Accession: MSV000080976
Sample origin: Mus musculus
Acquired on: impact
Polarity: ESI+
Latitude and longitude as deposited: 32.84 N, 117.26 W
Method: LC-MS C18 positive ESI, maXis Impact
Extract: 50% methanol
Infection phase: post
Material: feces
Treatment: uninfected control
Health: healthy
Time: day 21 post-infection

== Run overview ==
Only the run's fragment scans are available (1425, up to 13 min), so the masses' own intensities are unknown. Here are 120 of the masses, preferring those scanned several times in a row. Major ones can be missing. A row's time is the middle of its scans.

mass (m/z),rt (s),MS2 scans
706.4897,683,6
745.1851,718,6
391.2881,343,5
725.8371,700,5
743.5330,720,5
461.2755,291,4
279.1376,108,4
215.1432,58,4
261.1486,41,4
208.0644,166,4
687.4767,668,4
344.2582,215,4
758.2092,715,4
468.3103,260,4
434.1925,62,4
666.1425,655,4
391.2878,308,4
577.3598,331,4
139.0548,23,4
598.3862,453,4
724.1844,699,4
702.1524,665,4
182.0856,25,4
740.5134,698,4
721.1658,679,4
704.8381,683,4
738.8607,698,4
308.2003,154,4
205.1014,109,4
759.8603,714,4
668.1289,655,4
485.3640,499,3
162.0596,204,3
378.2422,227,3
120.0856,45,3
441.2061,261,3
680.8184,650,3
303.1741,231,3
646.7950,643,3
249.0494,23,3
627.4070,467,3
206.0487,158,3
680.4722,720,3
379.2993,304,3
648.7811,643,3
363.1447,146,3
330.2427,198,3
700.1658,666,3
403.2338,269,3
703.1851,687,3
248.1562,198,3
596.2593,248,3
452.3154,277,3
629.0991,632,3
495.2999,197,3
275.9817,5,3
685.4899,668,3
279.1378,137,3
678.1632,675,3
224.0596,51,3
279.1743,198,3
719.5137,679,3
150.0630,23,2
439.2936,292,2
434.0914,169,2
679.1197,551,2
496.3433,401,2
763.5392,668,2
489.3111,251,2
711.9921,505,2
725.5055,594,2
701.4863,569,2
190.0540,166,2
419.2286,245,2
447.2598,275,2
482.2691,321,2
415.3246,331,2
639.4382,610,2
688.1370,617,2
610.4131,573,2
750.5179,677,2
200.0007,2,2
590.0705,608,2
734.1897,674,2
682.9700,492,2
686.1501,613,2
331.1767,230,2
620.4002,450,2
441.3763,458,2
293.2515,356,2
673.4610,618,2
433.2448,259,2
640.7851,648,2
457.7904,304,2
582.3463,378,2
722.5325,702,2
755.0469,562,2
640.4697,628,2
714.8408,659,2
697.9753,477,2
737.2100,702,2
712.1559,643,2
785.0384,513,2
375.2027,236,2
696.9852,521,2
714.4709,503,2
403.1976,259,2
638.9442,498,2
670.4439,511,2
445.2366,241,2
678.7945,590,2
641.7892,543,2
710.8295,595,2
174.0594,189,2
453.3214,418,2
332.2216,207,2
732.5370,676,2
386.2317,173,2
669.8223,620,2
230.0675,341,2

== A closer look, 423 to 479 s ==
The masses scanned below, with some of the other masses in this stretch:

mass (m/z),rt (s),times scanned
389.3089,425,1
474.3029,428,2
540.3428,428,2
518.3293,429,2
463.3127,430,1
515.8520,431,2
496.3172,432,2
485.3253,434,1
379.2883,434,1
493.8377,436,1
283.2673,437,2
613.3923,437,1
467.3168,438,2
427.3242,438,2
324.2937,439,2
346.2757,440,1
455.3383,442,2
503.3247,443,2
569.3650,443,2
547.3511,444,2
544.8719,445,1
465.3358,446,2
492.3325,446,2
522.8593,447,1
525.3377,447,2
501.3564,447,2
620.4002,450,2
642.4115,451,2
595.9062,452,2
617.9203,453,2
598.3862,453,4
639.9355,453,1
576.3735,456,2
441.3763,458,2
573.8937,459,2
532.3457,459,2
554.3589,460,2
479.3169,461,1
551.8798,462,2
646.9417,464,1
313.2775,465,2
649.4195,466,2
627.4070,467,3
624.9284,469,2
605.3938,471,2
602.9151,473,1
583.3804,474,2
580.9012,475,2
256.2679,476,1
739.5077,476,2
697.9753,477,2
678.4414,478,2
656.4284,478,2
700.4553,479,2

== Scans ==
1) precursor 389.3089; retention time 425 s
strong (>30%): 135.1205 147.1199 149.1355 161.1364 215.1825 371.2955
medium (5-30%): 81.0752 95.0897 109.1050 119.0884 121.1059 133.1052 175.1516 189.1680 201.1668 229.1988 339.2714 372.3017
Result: Ion formula C25H41O3+; adduct and structure open. This scan alone may not settle the call. Much of the strong signal is not assigned to this ion.

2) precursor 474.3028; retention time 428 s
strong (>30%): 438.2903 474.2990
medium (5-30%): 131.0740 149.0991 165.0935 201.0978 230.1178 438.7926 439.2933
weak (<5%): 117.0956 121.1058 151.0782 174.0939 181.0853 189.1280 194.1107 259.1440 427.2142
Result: Not annotated.

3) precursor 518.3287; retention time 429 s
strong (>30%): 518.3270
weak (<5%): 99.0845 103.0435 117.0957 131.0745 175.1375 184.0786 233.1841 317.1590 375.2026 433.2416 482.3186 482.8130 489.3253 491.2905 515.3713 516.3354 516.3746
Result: Best ion formula, uncertain: C26H49NO7P+. This scan alone may not settle the call.

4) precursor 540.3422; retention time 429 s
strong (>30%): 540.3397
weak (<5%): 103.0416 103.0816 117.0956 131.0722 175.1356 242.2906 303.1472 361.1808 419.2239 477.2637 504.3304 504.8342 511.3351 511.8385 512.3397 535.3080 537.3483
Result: Unknown.

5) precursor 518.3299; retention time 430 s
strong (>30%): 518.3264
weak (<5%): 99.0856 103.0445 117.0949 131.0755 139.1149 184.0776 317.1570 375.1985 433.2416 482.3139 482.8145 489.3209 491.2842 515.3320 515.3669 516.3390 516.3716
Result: Best ion formula, uncertain: C26H49NO7P+. This scan alone may not settle the call.

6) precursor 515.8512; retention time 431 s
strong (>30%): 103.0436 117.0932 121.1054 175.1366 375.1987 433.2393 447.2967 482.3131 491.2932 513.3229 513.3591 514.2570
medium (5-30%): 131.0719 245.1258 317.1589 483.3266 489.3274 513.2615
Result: No annotation.

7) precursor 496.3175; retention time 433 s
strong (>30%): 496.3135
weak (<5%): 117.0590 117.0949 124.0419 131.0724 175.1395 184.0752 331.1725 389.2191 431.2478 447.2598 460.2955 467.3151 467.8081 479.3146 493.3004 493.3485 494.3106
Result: Neutral losses: 2 H2O to 460.2955.

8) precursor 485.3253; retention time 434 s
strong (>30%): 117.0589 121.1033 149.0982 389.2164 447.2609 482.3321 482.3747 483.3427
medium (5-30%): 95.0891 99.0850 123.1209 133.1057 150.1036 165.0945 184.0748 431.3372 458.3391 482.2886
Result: Unassigned.

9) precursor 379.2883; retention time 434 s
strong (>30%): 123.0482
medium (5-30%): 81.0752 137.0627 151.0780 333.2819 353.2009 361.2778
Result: Best ion formula, uncertain: C23H39O4+. This scan alone may not settle the call. Much of the strong signal is not assigned to this ion.

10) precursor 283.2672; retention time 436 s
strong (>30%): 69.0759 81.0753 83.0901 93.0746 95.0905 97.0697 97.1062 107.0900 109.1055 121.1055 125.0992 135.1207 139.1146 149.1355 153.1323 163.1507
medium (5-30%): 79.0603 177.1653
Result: Best ion formula, uncertain: C18H35O2+. This scan alone may not settle the call. Much of the strong signal is not assigned to this ion.

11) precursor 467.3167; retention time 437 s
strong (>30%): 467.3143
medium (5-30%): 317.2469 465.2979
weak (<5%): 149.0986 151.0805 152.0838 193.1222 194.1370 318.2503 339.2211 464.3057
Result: Best ion formula, uncertain: C28H44NaO4+. This scan alone may not settle the call. (p = 0.82).
Fragment ions: 467.3143: precursor; 317.2469: C19H34NaO2+; 193.1222: C10H18NaO2+; 149.0986: C10H13O+

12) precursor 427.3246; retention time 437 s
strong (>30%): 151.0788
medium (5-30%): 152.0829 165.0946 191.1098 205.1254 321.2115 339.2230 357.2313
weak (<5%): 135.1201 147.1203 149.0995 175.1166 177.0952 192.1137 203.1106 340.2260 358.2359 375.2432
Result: Likely formula C28H42O3 ([M+H]+, ion C28H43O3+). Much of the strong signal is not assigned to this ion.

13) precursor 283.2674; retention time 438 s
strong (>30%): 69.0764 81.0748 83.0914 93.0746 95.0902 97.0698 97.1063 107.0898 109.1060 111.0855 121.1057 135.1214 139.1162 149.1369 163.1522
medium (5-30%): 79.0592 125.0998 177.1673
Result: Best ion formula, uncertain: C18H35O2+. This scan alone may not settle the call. Much of the strong signal is not assigned to this ion.

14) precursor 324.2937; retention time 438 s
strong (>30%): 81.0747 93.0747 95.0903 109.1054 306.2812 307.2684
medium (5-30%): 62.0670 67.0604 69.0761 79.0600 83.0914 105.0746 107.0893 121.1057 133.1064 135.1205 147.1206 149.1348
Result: Best ion formula, uncertain: C20H38NO2+. This scan alone may not settle the call. Much of the strong signal is not assigned to this ion.

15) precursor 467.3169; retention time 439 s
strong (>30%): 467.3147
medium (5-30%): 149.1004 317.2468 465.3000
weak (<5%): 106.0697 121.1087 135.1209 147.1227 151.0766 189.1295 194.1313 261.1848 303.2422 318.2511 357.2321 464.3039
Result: Best ion formula, uncertain: C28H44NaO4+. This scan alone may not settle the call.

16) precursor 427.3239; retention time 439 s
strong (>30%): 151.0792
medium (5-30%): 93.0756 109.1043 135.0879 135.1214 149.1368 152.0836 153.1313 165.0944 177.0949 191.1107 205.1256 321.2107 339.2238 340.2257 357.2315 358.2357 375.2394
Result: Best ion formula, uncertain: C28H43O3+. Much of the strong signal is not assigned to this ion.

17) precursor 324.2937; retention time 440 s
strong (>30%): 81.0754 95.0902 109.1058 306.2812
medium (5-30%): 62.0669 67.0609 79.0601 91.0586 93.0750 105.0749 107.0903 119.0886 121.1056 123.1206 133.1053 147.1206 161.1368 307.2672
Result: Ion formula C20H38NO2+; adduct and structure open. This scan alone may not settle the call. Much of the strong signal is not assigned to this ion.

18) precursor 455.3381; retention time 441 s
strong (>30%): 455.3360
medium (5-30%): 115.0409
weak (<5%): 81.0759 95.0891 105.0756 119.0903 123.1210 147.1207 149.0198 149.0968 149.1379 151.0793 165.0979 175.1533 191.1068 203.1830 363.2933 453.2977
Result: Likely formula C24H48O6 ([M+Na]+, ion C24H48NaO6+). This scan alone may not settle the call. (p = 0.82).
Fragment ions: 455.3360: precursor; 363.2933: C23H39O3+; 149.0968: C10H13O+; 115.0409: C5H7O3+

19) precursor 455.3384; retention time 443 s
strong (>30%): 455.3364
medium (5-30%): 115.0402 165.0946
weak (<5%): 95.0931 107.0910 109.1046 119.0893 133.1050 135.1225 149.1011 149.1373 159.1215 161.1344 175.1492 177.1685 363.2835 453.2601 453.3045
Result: Best ion formula, uncertain: C24H48NaO6+. This scan alone may not settle the call.

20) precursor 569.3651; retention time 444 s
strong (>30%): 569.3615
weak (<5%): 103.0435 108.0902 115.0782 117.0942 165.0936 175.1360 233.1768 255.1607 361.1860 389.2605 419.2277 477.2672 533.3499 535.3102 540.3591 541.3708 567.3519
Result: Neutral losses: CO to 541.3708.

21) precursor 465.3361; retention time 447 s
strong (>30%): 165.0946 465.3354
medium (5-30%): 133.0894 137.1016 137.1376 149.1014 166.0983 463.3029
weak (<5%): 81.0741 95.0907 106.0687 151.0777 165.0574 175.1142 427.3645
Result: Best ion formula, uncertain: C29H46NaO3+. Another ion of the same compound would help confirm this. Much of the strong signal is not assigned to this ion.

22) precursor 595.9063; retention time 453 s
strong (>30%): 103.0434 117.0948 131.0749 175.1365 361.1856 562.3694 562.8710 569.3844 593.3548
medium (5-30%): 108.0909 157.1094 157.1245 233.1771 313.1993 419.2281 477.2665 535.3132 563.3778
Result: Unknown.

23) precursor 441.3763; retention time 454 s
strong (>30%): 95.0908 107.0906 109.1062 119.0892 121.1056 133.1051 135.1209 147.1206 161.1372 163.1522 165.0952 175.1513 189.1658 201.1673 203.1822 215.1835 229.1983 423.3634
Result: Ion formula C30H49O2+; adduct and structure open. This scan alone may not settle the call. Much of the strong signal is not assigned to this ion.

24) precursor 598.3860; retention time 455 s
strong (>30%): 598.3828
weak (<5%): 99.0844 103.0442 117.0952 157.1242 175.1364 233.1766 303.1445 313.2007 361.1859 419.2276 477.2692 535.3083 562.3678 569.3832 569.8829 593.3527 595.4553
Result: Neutral losses: 2 H2O to 562.3678.

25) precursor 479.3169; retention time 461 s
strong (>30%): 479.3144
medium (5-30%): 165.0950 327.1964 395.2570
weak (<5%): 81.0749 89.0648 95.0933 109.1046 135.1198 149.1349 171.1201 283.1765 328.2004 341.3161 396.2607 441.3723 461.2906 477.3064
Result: Best ion formula, uncertain: C29H44NaO4+. This scan alone may not settle the call.

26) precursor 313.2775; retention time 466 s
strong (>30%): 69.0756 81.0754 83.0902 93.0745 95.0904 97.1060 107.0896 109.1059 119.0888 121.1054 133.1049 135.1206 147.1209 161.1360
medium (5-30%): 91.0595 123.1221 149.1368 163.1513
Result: Best ion formula, uncertain: C19H37O3+. This scan alone may not settle the call. Much of the strong signal is not assigned to this ion.

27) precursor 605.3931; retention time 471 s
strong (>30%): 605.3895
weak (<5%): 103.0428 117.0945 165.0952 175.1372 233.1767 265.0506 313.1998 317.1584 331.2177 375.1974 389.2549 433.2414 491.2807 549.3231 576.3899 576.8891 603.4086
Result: No annotation.

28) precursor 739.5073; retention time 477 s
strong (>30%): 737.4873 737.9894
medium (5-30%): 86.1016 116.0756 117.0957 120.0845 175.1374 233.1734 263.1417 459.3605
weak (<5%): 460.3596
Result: Best ion formula, uncertain: C42H67N4O7+. This scan alone may not settle the call.

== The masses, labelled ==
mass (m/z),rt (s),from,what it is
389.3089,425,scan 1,probably C25H41O3+ (the spectrum may be mixed)
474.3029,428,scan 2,unlabelled
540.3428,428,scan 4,unlabelled
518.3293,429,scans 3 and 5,tentatively C26H49NO7P+
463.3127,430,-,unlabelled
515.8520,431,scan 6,unlabelled
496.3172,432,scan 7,unlabelled
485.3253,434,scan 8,unlabelled
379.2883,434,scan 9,tentatively C23H39O4+ (the spectrum may be mixed)
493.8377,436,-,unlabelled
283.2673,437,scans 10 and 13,tentatively C18H35O2+ (the spectrum may be mixed)
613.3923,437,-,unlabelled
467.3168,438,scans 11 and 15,tentatively C28H44NaO4+
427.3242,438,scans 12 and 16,probably C28H42O3 [M+H]+ (the spectrum may be mixed)
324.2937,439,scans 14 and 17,tentatively C20H38NO2+ (the spectrum may be mixed)
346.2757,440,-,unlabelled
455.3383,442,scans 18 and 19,probably C24H48O6 [M+Na]+
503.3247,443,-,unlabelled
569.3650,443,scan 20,unlabelled
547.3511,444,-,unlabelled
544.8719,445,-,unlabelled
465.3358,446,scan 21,tentatively C29H46NaO3+ (the spectrum may be mixed)
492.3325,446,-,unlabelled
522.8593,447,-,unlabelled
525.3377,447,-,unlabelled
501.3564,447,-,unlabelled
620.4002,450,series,"likely a PEG-type polymer or detergent, in a series with steps of C2H4O"
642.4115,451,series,"likely a PEG-type polymer or detergent, in a series with steps of C2H4O"
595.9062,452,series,"likely a PEG-type polymer or detergent, in a series with steps of C2H4O"
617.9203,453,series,"likely a PEG-type polymer or detergent, in a series with steps of C2H4O"
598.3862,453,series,"likely a PEG-type polymer or detergent, in a series with steps of C2H4O"
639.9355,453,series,"likely a PEG-type polymer or detergent, in a series with steps of C2H4O"
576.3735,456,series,"likely a PEG-type polymer or detergent, in a series with steps of C2H4O"
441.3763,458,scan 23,probably C30H49O2+ (the spectrum may be mixed)
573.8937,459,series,"likely a PEG-type polymer or detergent, in a series with steps of C2H4O"
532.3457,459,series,"likely a PEG-type polymer or detergent, in a series with steps of C2H4O"
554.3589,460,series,"likely a PEG-type polymer or detergent, in a series with steps of C2H4O"
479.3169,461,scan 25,tentatively C29H44NaO4+
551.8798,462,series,"likely a PEG-type polymer or detergent, in a series with steps of C2H4O"
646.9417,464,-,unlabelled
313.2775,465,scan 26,tentatively C19H37O3+ (the spectrum may be mixed)
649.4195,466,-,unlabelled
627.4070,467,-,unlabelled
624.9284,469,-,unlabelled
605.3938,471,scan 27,unlabelled
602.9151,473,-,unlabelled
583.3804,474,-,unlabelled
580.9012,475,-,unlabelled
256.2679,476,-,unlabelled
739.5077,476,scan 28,tentatively C42H67N4O7+
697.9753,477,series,"likely a PEG-type polymer or detergent, in a series with steps of C2H4O"
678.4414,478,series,"likely a PEG-type polymer or detergent, in a series with steps of C2H4O"
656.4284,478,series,"likely a PEG-type polymer or detergent, in a series with steps of C2H4O"
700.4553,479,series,"likely a PEG-type polymer or detergent, in a series with steps of C2H4O"